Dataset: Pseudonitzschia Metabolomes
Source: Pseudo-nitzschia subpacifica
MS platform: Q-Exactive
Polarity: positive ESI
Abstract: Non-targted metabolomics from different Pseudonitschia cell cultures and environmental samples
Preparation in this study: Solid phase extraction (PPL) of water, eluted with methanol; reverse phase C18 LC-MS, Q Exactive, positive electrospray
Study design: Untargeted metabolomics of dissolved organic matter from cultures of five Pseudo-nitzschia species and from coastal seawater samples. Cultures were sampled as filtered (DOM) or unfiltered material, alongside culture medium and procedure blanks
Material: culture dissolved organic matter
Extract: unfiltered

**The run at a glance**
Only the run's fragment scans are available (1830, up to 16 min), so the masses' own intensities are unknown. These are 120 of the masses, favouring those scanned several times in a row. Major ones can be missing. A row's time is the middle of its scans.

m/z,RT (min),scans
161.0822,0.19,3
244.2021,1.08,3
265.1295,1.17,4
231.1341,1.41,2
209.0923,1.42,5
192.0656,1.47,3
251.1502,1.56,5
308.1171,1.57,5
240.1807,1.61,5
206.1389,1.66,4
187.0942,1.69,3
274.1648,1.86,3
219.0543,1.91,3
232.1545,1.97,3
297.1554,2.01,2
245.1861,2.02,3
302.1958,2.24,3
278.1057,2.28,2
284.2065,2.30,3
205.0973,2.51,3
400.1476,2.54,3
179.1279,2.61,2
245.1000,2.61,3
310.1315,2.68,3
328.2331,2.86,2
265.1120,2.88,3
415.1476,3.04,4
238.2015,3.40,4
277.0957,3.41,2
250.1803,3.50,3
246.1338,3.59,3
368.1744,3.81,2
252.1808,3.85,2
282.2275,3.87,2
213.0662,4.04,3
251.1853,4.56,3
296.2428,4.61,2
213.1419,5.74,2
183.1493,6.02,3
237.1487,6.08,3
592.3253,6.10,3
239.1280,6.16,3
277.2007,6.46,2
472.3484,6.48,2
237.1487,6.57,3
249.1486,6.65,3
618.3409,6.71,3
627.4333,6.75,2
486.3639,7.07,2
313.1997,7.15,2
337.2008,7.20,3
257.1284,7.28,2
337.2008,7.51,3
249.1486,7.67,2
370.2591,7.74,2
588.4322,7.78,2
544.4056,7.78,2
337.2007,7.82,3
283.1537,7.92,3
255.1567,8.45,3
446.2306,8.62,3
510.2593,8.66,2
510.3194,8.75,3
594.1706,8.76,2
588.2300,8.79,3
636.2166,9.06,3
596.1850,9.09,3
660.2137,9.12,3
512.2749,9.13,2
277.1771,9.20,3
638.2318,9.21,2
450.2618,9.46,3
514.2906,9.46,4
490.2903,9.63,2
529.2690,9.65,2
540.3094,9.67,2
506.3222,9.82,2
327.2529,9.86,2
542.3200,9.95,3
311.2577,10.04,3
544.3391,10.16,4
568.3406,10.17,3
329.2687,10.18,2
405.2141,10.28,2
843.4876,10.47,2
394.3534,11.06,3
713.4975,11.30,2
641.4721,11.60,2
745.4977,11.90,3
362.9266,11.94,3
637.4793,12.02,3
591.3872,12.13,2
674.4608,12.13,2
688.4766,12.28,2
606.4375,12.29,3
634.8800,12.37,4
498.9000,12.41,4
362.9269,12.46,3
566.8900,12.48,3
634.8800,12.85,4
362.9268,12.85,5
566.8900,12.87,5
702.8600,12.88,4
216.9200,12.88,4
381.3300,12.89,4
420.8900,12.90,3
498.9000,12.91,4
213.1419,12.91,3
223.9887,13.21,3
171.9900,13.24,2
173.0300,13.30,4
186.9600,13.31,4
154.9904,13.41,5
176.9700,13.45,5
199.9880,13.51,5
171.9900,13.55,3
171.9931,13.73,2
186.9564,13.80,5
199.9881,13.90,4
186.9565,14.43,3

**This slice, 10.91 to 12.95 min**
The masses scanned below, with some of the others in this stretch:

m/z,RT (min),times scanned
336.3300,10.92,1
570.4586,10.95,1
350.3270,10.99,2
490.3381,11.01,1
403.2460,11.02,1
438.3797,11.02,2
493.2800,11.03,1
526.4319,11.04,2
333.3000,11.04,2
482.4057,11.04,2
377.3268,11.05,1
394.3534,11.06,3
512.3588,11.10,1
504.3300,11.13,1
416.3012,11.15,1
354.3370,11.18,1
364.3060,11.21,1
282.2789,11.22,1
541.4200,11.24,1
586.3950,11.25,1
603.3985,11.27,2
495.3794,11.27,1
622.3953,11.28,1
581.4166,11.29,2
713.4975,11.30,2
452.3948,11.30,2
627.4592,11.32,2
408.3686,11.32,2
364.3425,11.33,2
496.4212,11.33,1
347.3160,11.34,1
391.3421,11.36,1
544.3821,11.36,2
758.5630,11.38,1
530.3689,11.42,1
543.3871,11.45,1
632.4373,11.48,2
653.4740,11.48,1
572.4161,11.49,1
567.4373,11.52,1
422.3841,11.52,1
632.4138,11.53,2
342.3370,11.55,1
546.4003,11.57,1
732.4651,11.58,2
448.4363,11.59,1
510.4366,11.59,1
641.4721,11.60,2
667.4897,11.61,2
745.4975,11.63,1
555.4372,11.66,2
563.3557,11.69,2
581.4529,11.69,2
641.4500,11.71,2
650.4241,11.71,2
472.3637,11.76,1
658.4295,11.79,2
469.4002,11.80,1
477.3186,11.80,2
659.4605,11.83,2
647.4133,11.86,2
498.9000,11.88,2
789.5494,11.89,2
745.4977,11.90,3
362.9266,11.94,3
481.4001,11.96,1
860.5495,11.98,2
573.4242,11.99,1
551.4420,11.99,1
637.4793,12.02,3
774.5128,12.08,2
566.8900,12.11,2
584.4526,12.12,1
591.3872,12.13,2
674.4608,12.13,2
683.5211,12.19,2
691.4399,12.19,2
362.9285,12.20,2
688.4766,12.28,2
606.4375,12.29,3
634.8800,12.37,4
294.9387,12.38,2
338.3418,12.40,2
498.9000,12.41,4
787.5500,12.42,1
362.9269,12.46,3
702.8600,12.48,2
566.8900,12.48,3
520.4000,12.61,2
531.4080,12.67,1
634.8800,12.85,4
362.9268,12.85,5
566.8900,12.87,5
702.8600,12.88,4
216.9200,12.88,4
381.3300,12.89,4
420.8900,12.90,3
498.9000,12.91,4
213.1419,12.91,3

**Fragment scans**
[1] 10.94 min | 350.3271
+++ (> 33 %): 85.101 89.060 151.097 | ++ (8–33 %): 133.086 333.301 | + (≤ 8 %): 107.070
Tentatively 2-[2-(2-tridecoxyethoxy)ethoxy]ethanol, CCCCCCCCCCCCCOCCOCCOCCO or a related isomer (C19H40O4, [M+NH4]+). Estimated probability 0.57.
Peak assignments:
  85.101: C6H13+
  107.070: C4H11O3+
  151.097: C6H15O4+
  333.301: C19H41O4+ (NH3 lost)

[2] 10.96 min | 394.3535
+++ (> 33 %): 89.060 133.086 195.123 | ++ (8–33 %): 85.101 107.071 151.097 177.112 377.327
Ion C21H48NO5+, likely [M+NH4]+ of C21H44O5; structure open. Estimated probability 0.96.
Chance of each structure for C21H44O5 [M+NH4]+:
  2-[2-[2-(2-tridecoxyethoxy)ethoxy]ethoxy]ethanol, CCCCCCCCCCCCCOCCOCCOCCOCCO (0.13)
  2-[2-[2-(2-tridecan-7-yloxyethoxy)ethoxy]ethoxy]ethanol, CCCCCCC(CCCCCC)OCCOCCOCCOCCO (0.06)
  CCCCCCCCCCCC(C)OCCOCCOCCOCCO (in silico) (0.04)
  other (0.77)
Peak assignments:
  85.101: C6H13+
  107.071: C4H11O3+
  151.097: C6H15O4+
  195.123: C8H19O5+
  377.327: C21H45O5+ (NH3 lost)

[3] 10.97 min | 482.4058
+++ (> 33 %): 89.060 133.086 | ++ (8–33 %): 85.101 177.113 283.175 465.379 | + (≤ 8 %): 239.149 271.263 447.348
Ion C25H56NO7+, likely [M+NH4]+ of C25H52O7; structure open. Estimated probability 0.99.
Peak assignments:
  85.101: C6H13+
  239.149: C10H23O6+
  283.175: C12H27O7+
  465.379: C25H53O7+ (NH3 lost)

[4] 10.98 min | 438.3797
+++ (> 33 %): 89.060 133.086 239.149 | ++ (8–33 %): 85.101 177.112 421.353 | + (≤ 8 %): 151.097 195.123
Ion C23H52NO6+, likely [M+NH4]+ of C23H48O6; structure open. Estimated probability 0.99. Likely class: Organooxygen compounds.
Peak assignments:
  85.101: C6H13+
  151.097: C6H15O4+
  195.123: C8H19O5+
  239.149: C10H23O6+
  421.353: C23H49O6+ (NH3 lost)

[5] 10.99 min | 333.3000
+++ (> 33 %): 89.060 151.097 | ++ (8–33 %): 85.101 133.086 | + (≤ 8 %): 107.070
Comes out with scan 1, and the two masses fit one molecule, C19H40O4, as [M+NH4]+ there and [M+H]+ here. So this ion is probably C19H41O4+.
Peak assignments:
  85.101: C6H13+
  107.070: C4H11O3+
  151.097: C6H15O4+

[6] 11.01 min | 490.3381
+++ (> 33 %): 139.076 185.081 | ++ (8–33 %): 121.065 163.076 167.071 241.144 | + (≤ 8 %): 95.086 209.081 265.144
Ion C25H48NO8+, likely [M+NH4]+ of C25H44O8; structure open. Estimated probability 0.92.
Peak assignments:
  95.086: C7H11+
  121.065: C8H9O+
  139.076: C8H11O2+
  163.076: C10H11O2+
  167.071: C9H11O3+
  185.081: C9H13O4+
  209.081: C11H13O4+
  241.144: C13H21O4+
  265.144: C15H21O4+

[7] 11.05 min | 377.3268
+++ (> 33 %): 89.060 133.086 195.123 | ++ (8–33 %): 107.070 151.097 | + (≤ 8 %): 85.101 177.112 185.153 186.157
Comes out with scan 2, and the two masses fit one molecule, C21H44O5, as [M+NH4]+ there and [M+H]+ here. So this ion is probably C21H45O5+.
Chance of each structure for C21H44O5 [M+H]+:
  2-[2-[2-(2-tridecoxyethoxy)ethoxy]ethoxy]ethanol, CCCCCCCCCCCCCOCCOCCOCCOCCO (0.46)
  2-[2-[2-[2-(11-methyldodecoxy)ethoxy]ethoxy]ethoxy]ethanol, CC(C)CCCCCCCCCCOCCOCCOCCOCCO (0.03)
  other (0.51)
Peak assignments:
  85.101: C6H13+
  107.070: C4H11O3+
  151.097: C6H15O4+
  185.153: C11H21O2+
  195.123: C8H19O5+

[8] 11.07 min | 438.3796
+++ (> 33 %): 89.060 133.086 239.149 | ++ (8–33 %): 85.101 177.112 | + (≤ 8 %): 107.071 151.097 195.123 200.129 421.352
Ion C23H52NO6+, likely [M+NH4]+ of C23H48O6; structure open. Estimated probability 0.97. Likely class: Organooxygen compounds.
Peak assignments:
  85.101: C6H13+
  107.071: C4H11O3+
  151.097: C6H15O4+
  195.123: C8H19O5+
  200.129: C10H18NO3+
  239.149: C10H23O6+
  421.352: C23H49O6+ (NH3 lost)

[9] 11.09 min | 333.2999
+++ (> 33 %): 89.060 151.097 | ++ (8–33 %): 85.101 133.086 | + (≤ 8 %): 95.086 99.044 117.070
Appears at about the same time as scan 1, and together they fit one molecule, C19H40O4, as [M+NH4]+ there and [M+H]+ here. So this ion is probably C19H41O4+.
Chance of each structure for C19H40O4 [M+H]+:
  2-[2-(2-tridecoxyethoxy)ethoxy]ethanol, CCCCCCCCCCCCCOCCOCCOCCO (0.51)
  other (0.49)
Peak assignments:
  85.101: C6H13+
  95.086: C7H11+
  99.044: C5H7O2+
  151.097: C6H15O4+

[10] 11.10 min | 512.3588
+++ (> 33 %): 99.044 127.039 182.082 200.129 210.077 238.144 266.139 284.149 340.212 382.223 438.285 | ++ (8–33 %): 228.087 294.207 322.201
Ion formula probably C28H50NO7+. Estimated probability 0.64.
Peak assignments:
  99.044: C5H7O2+
  127.039: C6H7O3+
  182.082: C9H12NO3+
  200.129: C10H18NO3+
  210.077: C10H12NO4+
  228.087: C10H14NO5+
  238.144: C13H20NO3+
  266.139: C14H20NO4+
  284.149: C14H22NO5+
  294.207: C17H28NO3+
  322.201: C18H28NO4+
  340.212: C18H30NO5+
  382.223: C20H32NO6+
  438.285: C24H40NO6+ (C4H10O lost)

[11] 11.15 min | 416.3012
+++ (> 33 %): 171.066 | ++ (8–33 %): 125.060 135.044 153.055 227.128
The ion is C22H42NO6+. Estimated probability 0.94. Likely class: Carboxylic acids and derivatives.
Peak assignments:
  125.060: C7H9O2+
  135.044: C8H7O2+
  153.055: C8H9O3+
  171.066: C8H11O4+
  227.128: C12H19O4+

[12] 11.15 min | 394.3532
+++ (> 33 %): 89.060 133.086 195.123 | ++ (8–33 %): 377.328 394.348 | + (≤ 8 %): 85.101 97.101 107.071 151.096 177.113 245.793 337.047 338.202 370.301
Ion C21H48NO5+, likely [M+NH4]+ of C21H44O5; structure open. Estimated probability 0.95. Likely class: Organooxygen compounds.
Chance of each structure for C21H44O5 [M+NH4]+:
  2-[2-[2-(2-tridecoxyethoxy)ethoxy]ethoxy]ethanol, CCCCCCCCCCCCCOCCOCCOCCOCCO (0.13)
  2-[2-[2-(2-tridecan-7-yloxyethoxy)ethoxy]ethoxy]ethanol, CCCCCCC(CCCCCC)OCCOCCOCCOCCO (0.06)
  CCCCCCCCCCCC(C)OCCOCCOCCOCCO (in silico) (0.04)
  other (0.77)
Peak assignments:
  85.101: C6H13+
  97.101: C7H13+
  107.071: C4H11O3+
  151.096: C6H15O4+
  195.123: C8H19O5+
  377.328: C21H45O5+ (NH3 lost)

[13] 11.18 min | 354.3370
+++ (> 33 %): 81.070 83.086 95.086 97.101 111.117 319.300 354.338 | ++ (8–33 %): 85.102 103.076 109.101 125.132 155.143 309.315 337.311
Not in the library, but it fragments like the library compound (NCCCCCCCCCCCCCCCC(=O)C1CCCCC1) offset by +15.9949 = +O. That gives C22H43NO2 ([M+H]+). Treat the relationship as a lead only.
Peak assignments:
  81.070: C6H9+
  83.086: C6H11+
  85.102: C6H13+
  95.086: C7H11+
  97.101: C7H13+
  109.101: C8H13+
  111.117: C8H15+
  125.132: C9H17+
  319.300: C22H39O+ (H2O + NH3 lost)
  337.311: C22H41O2+ (NH3 lost)
  354.338: precursor

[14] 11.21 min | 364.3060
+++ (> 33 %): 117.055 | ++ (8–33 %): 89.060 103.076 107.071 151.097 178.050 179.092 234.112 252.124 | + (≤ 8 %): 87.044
Tentatively methyl 2-[2-(2-dodecoxyethoxy)ethoxy]acetate, CCCCCCCCCCCCOCCOCCOCC(=O)OC or a related isomer (C19H38O5, [M+NH4]+). Estimated probability 0.53.
Peak assignments:
  87.044: C4H7O2+
  103.076: C5H11O2+
  107.071: C4H11O3+
  117.055: C5H9O3+
  151.097: C6H15O4+
  179.092: C7H15O5+

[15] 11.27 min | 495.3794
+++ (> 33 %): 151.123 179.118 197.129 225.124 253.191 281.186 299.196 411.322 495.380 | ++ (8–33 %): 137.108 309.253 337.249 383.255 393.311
The ion is C28H51N2O5+. Estimated probability 0.95. Likely class: Carboxylic acids and derivatives.
Peak assignments:
  137.108: C8H13N2+
  151.123: C9H15N2+
  179.118: C10H15N2O+
  197.129: C10H17N2O2+
  225.124: C11H17N2O3+
  253.191: C14H25N2O2+
  281.186: C15H25N2O3+
  299.196: C15H27N2O4+
  309.253: C18H33N2O2+
  337.249: C19H33N2O3+
  383.255: C20H35N2O5+
  393.311: C23H41N2O3+
  411.322: C23H43N2O4+ (C5H8O lost)
  495.380: precursor

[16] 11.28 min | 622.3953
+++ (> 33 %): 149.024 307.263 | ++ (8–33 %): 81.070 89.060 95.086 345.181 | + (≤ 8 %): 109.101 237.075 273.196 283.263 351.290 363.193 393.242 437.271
Fragments with one fitting formula: 109.101 C8H13+, 95.086 C7H11+, 89.060 C4H9O2+, 81.070 C6H9+. Often a marker: 89.060 (polyethylene glycol unit); isomers are possible. No confident formula. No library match.

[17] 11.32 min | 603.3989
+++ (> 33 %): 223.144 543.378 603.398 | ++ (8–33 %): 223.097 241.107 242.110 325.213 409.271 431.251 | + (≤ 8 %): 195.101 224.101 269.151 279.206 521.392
Ion C32H56N2NaO7+, likely [M+Na]+ of C32H56N2O7; structure open. This scan alone may not settle the call. Estimated probability 0.74.
Peak assignments:
  195.101: C11H15O3+
  223.097: C12H15O4+
  223.144: C12H19N2O2+
  241.107: C12H17O5+
  269.151: C16H22NaO2+
  279.206: C16H27N2O2+
  325.213: C17H29N2O4+
  431.251: C22H36N2NaO5+
  521.392: C28H54N2NaO5+ (C4H2O2 lost)
  543.378: C30H52N2NaO5+ (C2H4O2 lost)
  603.398: precursor

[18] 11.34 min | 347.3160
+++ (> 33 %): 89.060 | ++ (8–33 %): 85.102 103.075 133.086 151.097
The ion is C20H43O4+. Estimated probability 1.00. Likely class: Organooxygen compounds.
Peak assignments:
  85.102: C6H13+
  103.075: C5H11O2+
  151.097: C6H15O4+

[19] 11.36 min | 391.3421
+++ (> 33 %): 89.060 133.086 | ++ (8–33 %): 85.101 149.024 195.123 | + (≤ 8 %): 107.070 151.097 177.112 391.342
The ion is C22H47O5+. Estimated probability 1.00.
Peak assignments:
  85.101: C6H13+
  107.070: C4H11O3+
  151.097: C6H15O4+
  195.123: C8H19O5+
  391.342: precursor

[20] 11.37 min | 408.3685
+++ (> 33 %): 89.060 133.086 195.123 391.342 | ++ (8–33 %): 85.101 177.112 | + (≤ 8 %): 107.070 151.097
Tentatively 2-[2-[2-(2-tetradecoxyethoxy)ethoxy]ethoxy]ethanol, CCCCCCCCCCCCCCOCCOCCOCCOCCO or a related isomer (C22H46O5, [M+NH4]+). Estimated probability 0.69.
Peak assignments:
  85.101: C6H13+
  107.070: C4H11O3+
  151.097: C6H15O4+
  195.123: C8H19O5+
  391.342: C22H47O5+ (NH3 lost)

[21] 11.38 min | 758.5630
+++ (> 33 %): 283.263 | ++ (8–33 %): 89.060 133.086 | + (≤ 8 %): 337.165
Ion C38H80NO13+, likely [M+NH4]+ of C38H76O13; structure open. Estimated probability 0.98.
Chance of each structure for C38H76O13 [M+NH4]+:
  CCCCCCCCCCCCCCCC(=O)OCCOCCOCCOCCOCCOCCOCCOCCOCCOCCOCCO (0.48)
  other (0.52)
Peak assignments:
  89.060: C4H9O2+
  133.086: C6H13O3+
  283.263: C18H35O2+
  337.165: C18H25O6+

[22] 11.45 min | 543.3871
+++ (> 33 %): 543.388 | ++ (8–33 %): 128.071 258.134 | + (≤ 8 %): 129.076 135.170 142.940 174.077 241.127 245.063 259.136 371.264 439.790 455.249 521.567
Fragments with one fitting formula: 174.077 C7H12NO4+, 128.071 C6H10NO2+. No confident formula. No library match.

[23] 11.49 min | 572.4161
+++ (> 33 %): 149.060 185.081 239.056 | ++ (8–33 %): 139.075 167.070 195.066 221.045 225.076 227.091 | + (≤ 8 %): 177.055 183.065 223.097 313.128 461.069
Ion C31H58NO8+, likely [M+NH4]+ of C31H54O8; structure open. Estimated probability 0.90.
Peak assignments:
  139.075: C8H11O2+
  149.060: C9H9O2+
  167.070: C9H11O3+
  177.055: C10H9O3+
  183.065: C9H11O4+
  185.081: C9H13O4+
  195.066: C10H11O4+
  221.045: C11H9O5+
  223.097: C12H15O4+
  225.076: C11H13O5+
  227.091: C11H15O5+
  239.056: C11H11O6+
  313.128: C15H21O7+

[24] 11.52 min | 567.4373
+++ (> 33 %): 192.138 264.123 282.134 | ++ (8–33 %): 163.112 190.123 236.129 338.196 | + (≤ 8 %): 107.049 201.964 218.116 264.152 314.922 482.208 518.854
Ranked ion formulas (unconfirmed): C32H59N2O6+ 0.86. If C32H59N2O6+: fragment formulas: 338.196 C18H28NO5+, 282.134 C14H20NO5+, 264.123 C14H18NO4+, 236.129 C13H18NO3+, 192.138 C12H18NO+, 190.123 C12H16NO+, 163.112 C11H15O+, 107.049 C7H7O+. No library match.

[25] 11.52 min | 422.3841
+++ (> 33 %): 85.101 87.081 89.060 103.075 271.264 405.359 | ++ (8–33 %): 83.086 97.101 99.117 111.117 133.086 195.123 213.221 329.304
Ion C23H52NO5+, likely [M+NH4]+ of C23H48O5; structure open. Estimated probability 0.95.
Chance of each structure for C23H48O5 [M+NH4]+:
  CCCCCCCCCCCCOCCOCC(C)OCC(C)OCC(C)O (in silico) (0.17)
  other (0.83)
Peak assignments:
  83.086: C6H11+
  85.101: C6H13+
  87.081: C5H11O+
  97.101: C7H13+
  99.117: C7H15+
  103.075: C5H11O2+
  111.117: C8H15+
  195.123: C8H19O5+
  213.221: C14H29O+
  329.304: C20H41O3+
  405.359: C23H49O5+ (NH3 lost)

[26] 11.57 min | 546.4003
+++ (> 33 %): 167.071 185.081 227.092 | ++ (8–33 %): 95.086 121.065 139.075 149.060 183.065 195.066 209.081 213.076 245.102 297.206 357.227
Ion C29H56NO8+, likely [M+NH4]+ of C29H52O8; structure open. Estimated probability 0.94.
Peak assignments:
  95.086: C7H11+
  121.065: C8H9O+
  139.075: C8H11O2+
  149.060: C9H9O2+
  167.071: C9H11O3+
  183.065: C9H11O4+
  185.081: C9H13O4+
  195.066: C10H11O4+
  209.081: C11H13O4+
  213.076: C10H13O5+
  227.092: C11H15O5+
  245.102: C11H17O6+
  297.206: C17H29O4+
  357.227: C19H33O6+

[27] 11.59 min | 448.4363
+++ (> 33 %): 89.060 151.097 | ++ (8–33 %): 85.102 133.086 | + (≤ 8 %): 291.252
Ion C26H58NO4+, likely [M+NH4]+ of C26H54O4; structure open. Estimated probability 0.90.
Peak assignments:
  85.102: C6H13+
  151.097: C6H15O4+

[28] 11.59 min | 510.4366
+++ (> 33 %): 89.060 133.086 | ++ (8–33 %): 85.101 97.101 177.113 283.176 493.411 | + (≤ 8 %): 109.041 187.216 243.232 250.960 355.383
Ion C27H60NO7+, likely [M+NH4]+ of C27H56O7; structure open. Estimated probability 0.96. Likely class: Organooxygen compounds.
Chance of each structure for C27H56O7 [M+NH4]+:
  CCCCCCCCCCCCCCCOCCOCCOCCOCCOCCOCCO (0.50)
  other (0.50)
Peak assignments:
  85.101: C6H13+
  97.101: C7H13+
  243.232: C15H31O2+
  283.176: C12H27O7+
  493.411: C27H57O7+ (NH3 lost)

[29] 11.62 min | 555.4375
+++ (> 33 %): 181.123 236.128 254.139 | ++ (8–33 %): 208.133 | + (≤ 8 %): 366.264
Level 4: C31H59N2O6+.
Peak assignments:
  181.123: C11H17O2+
  208.133: C12H18NO2+
  236.128: C13H18NO3+
  254.139: C13H20NO4+
  366.264: C21H36NO4+

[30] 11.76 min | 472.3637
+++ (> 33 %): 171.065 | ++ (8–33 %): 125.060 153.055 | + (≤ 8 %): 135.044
Ion C26H50NO6+, likely [M+NH4]+ of C26H46O6; structure open. Estimated probability 0.92.
Peak assignments:
  125.060: C7H9O2+
  135.044: C8H7O2+
  153.055: C8H9O3+
  171.065: C8H11O4+

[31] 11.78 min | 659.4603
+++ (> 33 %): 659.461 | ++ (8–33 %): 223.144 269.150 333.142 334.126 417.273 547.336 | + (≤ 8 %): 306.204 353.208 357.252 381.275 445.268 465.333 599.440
Ion C36H64N2NaO7+, likely [M+Na]+ of C36H64N2O7; structure open. Estimated probability 0.91.
Peak assignments:
  223.144: C12H19N2O2+
  269.150: C13H21N2O4+
  306.204: C16H29NNaO3+
  333.142: C15H22N2NaO5+
  334.126: C15H21NNaO6+
  353.208: C18H29N2O5+
  357.252: C20H34N2NaO2+
  381.275: C21H37N2O4+
  417.273: C22H38N2NaO4+
  445.268: C23H38N2NaO5+
  465.333: C26H45N2O5+
  547.336: C28H48N2NaO7+
  599.440: C34H60N2NaO5+ (C2H4O2 lost)
  659.461: precursor

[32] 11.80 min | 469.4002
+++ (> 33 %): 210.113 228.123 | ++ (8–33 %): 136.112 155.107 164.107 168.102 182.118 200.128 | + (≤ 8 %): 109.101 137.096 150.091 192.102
Formula only (level 4): C27H52N2O4, [M+H]+.
Peak assignments:
  109.101: C8H13+
  136.112: C9H14N+
  137.096: C9H13O+
  150.091: C9H12NO+
  155.107: C9H15O2+
  164.107: C10H14NO+
  168.102: C9H14NO2+
  182.118: C10H16NO2+
  192.102: C11H14NO2+
  200.128: C10H18NO3+
  210.113: C11H16NO3+
  228.123: C11H18NO4+

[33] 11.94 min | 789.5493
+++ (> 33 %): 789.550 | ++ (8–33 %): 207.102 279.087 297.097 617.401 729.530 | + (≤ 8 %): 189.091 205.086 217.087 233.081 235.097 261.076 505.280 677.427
Ion formula probably C44H78NaO10+. Estimated probability 0.60.
Peak assignments:
  189.091: C12H13O2+
  205.086: C12H13O3+
  207.102: C12H15O3+
  217.087: C13H13O3+
  233.081: C13H13O4+
  235.097: C13H15O4+
  261.076: C14H13O5+
  279.087: C14H15O6+
  297.097: C14H17O7+
  729.530: C42H74NaO8+ (C2H4O2 lost)
  789.550: precursor

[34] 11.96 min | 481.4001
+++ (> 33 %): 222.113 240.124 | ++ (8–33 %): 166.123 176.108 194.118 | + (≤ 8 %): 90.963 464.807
Ion C28H53N2O4+, likely [M+NH4]+ of C28H49NO4; structure open. Estimated probability 0.77.
Peak assignments:
  166.123: C10H16NO+
  194.118: C11H16NO2+
  222.113: C12H16NO3+
  240.124: C12H18NO4+

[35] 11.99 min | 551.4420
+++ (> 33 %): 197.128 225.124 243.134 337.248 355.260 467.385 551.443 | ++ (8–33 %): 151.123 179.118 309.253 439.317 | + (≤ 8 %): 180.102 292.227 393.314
Ion formula probably C32H59N2O5+. Estimated probability 0.76.
Peak assignments:
  151.123: C9H15N2+
  179.118: C10H15N2O+
  180.102: C10H14NO2+
  197.128: C10H17N2O2+
  225.124: C11H17N2O3+
  243.134: C11H19N2O4+
  292.227: C18H30NO2+
  309.253: C18H33N2O2+
  337.248: C19H33N2O3+
  355.260: C19H35N2O4+
  439.317: C24H43N2O5+
  467.385: C27H51N2O4+ (C5H8O lost)
  551.443: precursor

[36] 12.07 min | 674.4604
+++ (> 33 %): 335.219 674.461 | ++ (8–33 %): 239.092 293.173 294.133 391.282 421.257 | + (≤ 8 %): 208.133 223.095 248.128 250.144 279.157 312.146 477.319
The ion is C37H65NNaO8+. Another ion of the same compound would help confirm this. Estimated probability 0.92.
Peak assignments:
  208.133: C12H18NO2+
  223.095: C10H16NaO4+
  239.092: C12H15O5+
  248.128: C14H18NO3+
  250.144: C14H20NO3+
  279.157: C14H24NaO4+
  293.173: C15H26NaO4+
  294.133: C15H20NO5+
  312.146: C15H22NO6+
  335.219: C18H32NaO4+
  391.282: C22H40NaO4+
  421.257: C22H38NaO6+
  477.319: C26H46NaO6+
  674.461: precursor

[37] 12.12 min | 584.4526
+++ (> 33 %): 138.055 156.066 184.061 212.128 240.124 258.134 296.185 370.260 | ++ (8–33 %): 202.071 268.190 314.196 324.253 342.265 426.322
Ion C33H62NO7+, likely [M+H]+ of C33H61NO7; structure open. Estimated probability 0.94.
Peak assignments:
  138.055: C7H8NO2+
  156.066: C7H10NO3+
  184.061: C8H10NO4+
  202.071: C8H12NO5+
  212.128: C11H18NO3+
  240.124: C12H18NO4+
  258.134: C12H20NO5+
  296.185: C16H26NO4+
  314.196: C16H28NO5+
  324.253: C19H34NO3+
  342.265: C19H36NO4+
  370.260: C20H36NO5+
  426.322: C24H44NO5+

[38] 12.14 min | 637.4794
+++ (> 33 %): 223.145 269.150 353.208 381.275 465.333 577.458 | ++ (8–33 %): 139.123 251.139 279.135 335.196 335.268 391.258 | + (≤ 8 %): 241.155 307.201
Ion C36H65N2O7+, likely [M+H]+ of C36H64N2O7; structure open. Another ion of the same compound would help confirm this. Estimated probability 0.81.
Peak assignments:
  139.123: C8H15N2+
  223.145: C12H19N2O2+
  241.155: C12H21N2O3+
  251.139: C13H19N2O3+
  269.150: C13H21N2O4+
  279.135: C14H19N2O4+
  335.196: C18H27N2O4+
  353.208: C18H29N2O5+
  381.275: C21H37N2O4+
  391.258: C22H35N2O4+
  465.333: C26H45N2O5+
  577.458: C34H61N2O5+ (C2H4O2 lost)

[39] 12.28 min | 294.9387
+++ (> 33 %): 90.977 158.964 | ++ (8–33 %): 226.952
Reads as salt cluster ion. Estimated probability 0.80.

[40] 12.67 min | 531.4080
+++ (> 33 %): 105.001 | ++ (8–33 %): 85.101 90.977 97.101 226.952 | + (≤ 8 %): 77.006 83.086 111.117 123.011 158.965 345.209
Ion C30H59O5S+, likely [M+H]+ of C30H58O5S; structure open. Estimated probability 0.99.
Chance of each structure for C30H58O5S [M+H]+:
  Didodecyl 3,3'-sulphinylbispropionate, CCCCCCCCCCCCOC(=O)CC[S+]([O-])CCC(=O)OCCCCCCCCCCCC (0.20)
  CCCCCCCCCCCCOC(=O)CCSCC(O)C(=O)OCCCCCCCCCCCC (0.07)
  CCCCCCCCCCCCOC(=O)CCSCCC(=O)OCCCCCCCCCCCCO (in silico) (0.06)
  CCCCCCCCCCCCOC(=O)CCSCCC(=O)OCCCCCCC(O)CCCCC (0.05)
  other (0.62)
Peak assignments:
  77.006: C2H5OS+
  83.086: C6H11+
  85.101: C6H13+
  97.101: C7H13+
  105.001: C3H5O2S+
  111.117: C8H15+
  123.011: C3H7O3S+
  345.209: C18H33O4S+

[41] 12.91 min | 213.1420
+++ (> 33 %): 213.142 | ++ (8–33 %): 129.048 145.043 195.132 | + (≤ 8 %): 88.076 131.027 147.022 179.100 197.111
Losses from the precursor: H2O to 195.132. No confident formula. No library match.

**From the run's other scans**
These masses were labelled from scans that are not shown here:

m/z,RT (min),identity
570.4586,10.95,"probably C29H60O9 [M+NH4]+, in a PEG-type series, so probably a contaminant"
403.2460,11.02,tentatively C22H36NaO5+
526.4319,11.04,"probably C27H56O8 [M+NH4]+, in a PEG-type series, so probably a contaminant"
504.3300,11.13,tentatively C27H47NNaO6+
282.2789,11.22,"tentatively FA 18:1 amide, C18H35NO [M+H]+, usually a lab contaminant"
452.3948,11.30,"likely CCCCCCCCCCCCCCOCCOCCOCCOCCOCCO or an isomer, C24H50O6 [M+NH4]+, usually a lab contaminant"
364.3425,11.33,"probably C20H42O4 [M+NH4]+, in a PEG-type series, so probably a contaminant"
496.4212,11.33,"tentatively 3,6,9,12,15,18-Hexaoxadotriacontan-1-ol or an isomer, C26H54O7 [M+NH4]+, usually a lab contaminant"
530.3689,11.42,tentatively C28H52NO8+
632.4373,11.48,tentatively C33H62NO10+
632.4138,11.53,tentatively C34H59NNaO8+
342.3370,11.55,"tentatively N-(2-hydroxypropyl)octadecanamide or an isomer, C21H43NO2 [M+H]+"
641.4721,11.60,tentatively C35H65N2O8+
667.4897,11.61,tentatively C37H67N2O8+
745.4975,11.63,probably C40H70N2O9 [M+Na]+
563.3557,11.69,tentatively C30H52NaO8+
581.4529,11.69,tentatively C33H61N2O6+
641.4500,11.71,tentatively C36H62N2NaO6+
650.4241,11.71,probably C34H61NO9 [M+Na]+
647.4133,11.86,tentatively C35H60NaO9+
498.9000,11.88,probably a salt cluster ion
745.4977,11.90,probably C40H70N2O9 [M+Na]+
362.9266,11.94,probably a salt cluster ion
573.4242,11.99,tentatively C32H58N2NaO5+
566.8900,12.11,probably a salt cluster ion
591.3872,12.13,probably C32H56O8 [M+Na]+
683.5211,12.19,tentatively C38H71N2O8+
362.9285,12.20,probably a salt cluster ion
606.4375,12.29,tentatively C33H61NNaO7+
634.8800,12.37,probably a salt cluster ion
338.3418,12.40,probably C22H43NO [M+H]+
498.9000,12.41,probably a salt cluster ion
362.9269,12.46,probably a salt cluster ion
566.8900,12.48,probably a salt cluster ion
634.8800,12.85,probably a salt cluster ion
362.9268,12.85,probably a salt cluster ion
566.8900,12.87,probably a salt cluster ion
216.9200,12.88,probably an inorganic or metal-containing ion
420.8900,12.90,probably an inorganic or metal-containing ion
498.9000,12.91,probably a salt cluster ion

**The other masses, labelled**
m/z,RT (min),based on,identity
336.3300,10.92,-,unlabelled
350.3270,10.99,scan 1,"tentatively 2-[2-(2-tridecoxyethoxy)ethoxy]ethanol or an isomer, C19H40O4 [M+NH4]+, usually a lab contaminant"
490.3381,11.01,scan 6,probably C25H44O8 [M+NH4]+
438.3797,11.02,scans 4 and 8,"probably C23H48O6 [M+NH4]+, in a PEG-type series, so probably a contaminant"
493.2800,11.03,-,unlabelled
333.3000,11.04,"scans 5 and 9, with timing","probably [M+H]+ of the molecule that gives 350.3270 (tentatively 2-[2-(2-tridecoxyethoxy)ethoxy]ethanol or an isomer), usually a lab contaminant"
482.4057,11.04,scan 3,"probably C25H52O7 [M+NH4]+, in a PEG-type series, so probably a contaminant"
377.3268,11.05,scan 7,probably C21H44O5 [M+H]+
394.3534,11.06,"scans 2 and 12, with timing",probably [M+NH4]+ of the molecule that gives 377.3268 (C21H44O5)
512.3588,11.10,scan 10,tentatively C28H50NO7+
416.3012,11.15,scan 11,C22H42NO6+
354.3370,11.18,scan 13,probably C22H43NO2 [M+H]+
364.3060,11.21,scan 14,"tentatively methyl 2-[2-(2-dodecoxyethoxy)ethoxy]acetate or an isomer, C19H38O5 [M+NH4]+, usually a lab contaminant"
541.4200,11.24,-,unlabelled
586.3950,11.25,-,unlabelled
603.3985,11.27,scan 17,probably C32H56N2O7 [M+Na]+
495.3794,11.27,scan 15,C28H51N2O5+
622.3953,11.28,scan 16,unlabelled
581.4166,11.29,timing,probably [M+H]+ of the molecule that gives 603.3985 (C32H56N2O7)
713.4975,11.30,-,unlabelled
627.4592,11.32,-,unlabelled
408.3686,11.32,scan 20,"tentatively 2-[2-[2-(2-tetradecoxyethoxy)ethoxy]ethoxy]ethanol or an isomer, C22H46O5 [M+NH4]+, usually a lab contaminant"
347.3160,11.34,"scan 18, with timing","probably [M+H]+ of the molecule that gives 364.3425 (C20H42O4), in a PEG-type series, so probably a contaminant"
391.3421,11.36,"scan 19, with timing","probably [M+H]+ of the molecule that gives 408.3686 (C22H46O5), usually a lab contaminant"
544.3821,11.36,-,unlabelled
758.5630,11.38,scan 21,probably C38H76O13 [M+NH4]+
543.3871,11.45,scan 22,unlabelled
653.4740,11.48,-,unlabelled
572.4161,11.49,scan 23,probably C31H54O8 [M+NH4]+
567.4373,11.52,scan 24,unlabelled
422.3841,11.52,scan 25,probably C23H48O5 [M+NH4]+
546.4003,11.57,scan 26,probably C29H52O8 [M+NH4]+
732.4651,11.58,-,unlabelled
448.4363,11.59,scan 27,probably C26H54O4 [M+NH4]+
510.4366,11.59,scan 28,probably C27H56O7 [M+NH4]+
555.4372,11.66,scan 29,C31H59N2O6+
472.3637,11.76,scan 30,probably C26H46O6 [M+NH4]+
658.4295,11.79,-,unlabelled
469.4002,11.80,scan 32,probably C27H52N2O4 [M+H]+
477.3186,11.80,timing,probably [M+Na]+ of the molecule that gives 472.3637 (C26H46O6)
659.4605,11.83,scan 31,probably C36H64N2O7 [M+Na]+
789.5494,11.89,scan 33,tentatively C44H78NaO10+
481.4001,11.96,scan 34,probably C28H49NO4 [M+NH4]+
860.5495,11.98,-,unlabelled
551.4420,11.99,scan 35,tentatively C32H59N2O5+
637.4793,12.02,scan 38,probably C36H64N2O7 [M+H]+
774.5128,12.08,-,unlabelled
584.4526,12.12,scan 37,probably C33H61NO7 [M+H]+
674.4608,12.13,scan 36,probably C37H65NNaO8+
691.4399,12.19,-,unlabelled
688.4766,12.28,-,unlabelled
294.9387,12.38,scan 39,probably a salt cluster ion
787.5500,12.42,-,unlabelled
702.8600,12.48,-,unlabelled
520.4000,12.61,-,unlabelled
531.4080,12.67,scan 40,probably C30H58O5S [M+H]+
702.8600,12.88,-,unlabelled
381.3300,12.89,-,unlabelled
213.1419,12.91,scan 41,unlabelled

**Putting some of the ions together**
- At 10.99 min, 2 masses probably come from one molecule, tentatively 2-[2-(2-tridecoxyethoxy)ethoxy]ethanol or an isomer (C19H40O4), usually a lab contaminant: 350.3270 [M+NH4]+ and 333.3000 [M+H]+.
- At 11.05 min, 2 masses probably come from one molecule, C21H44O5: 377.3268 [M+H]+ and 394.3534 [M+NH4]+.
- At 11.27 min, 2 masses probably come from one molecule, C32H56N2O7: 603.3985 [M+Na]+ and 581.4166 [M+H]+.
- At 11.32 min, 2 masses probably come from one molecule, tentatively 2-[2-[2-(2-tetradecoxyethoxy)ethoxy]ethoxy]ethanol or an isomer (C22H46O5), usually a lab contaminant: 408.3686 [M+NH4]+ and 391.3421 [M+H]+.
- At 11.33 min, 2 masses probably come from one molecule, C20H42O4, in a PEG-type series, so probably a contaminant: 364.3425 [M+NH4]+ and 347.3160 [M+H]+.
- At 11.76 min, 2 masses probably come from one molecule, C26H46O6: 472.3637 [M+NH4]+ and 477.3186 [M+Na]+.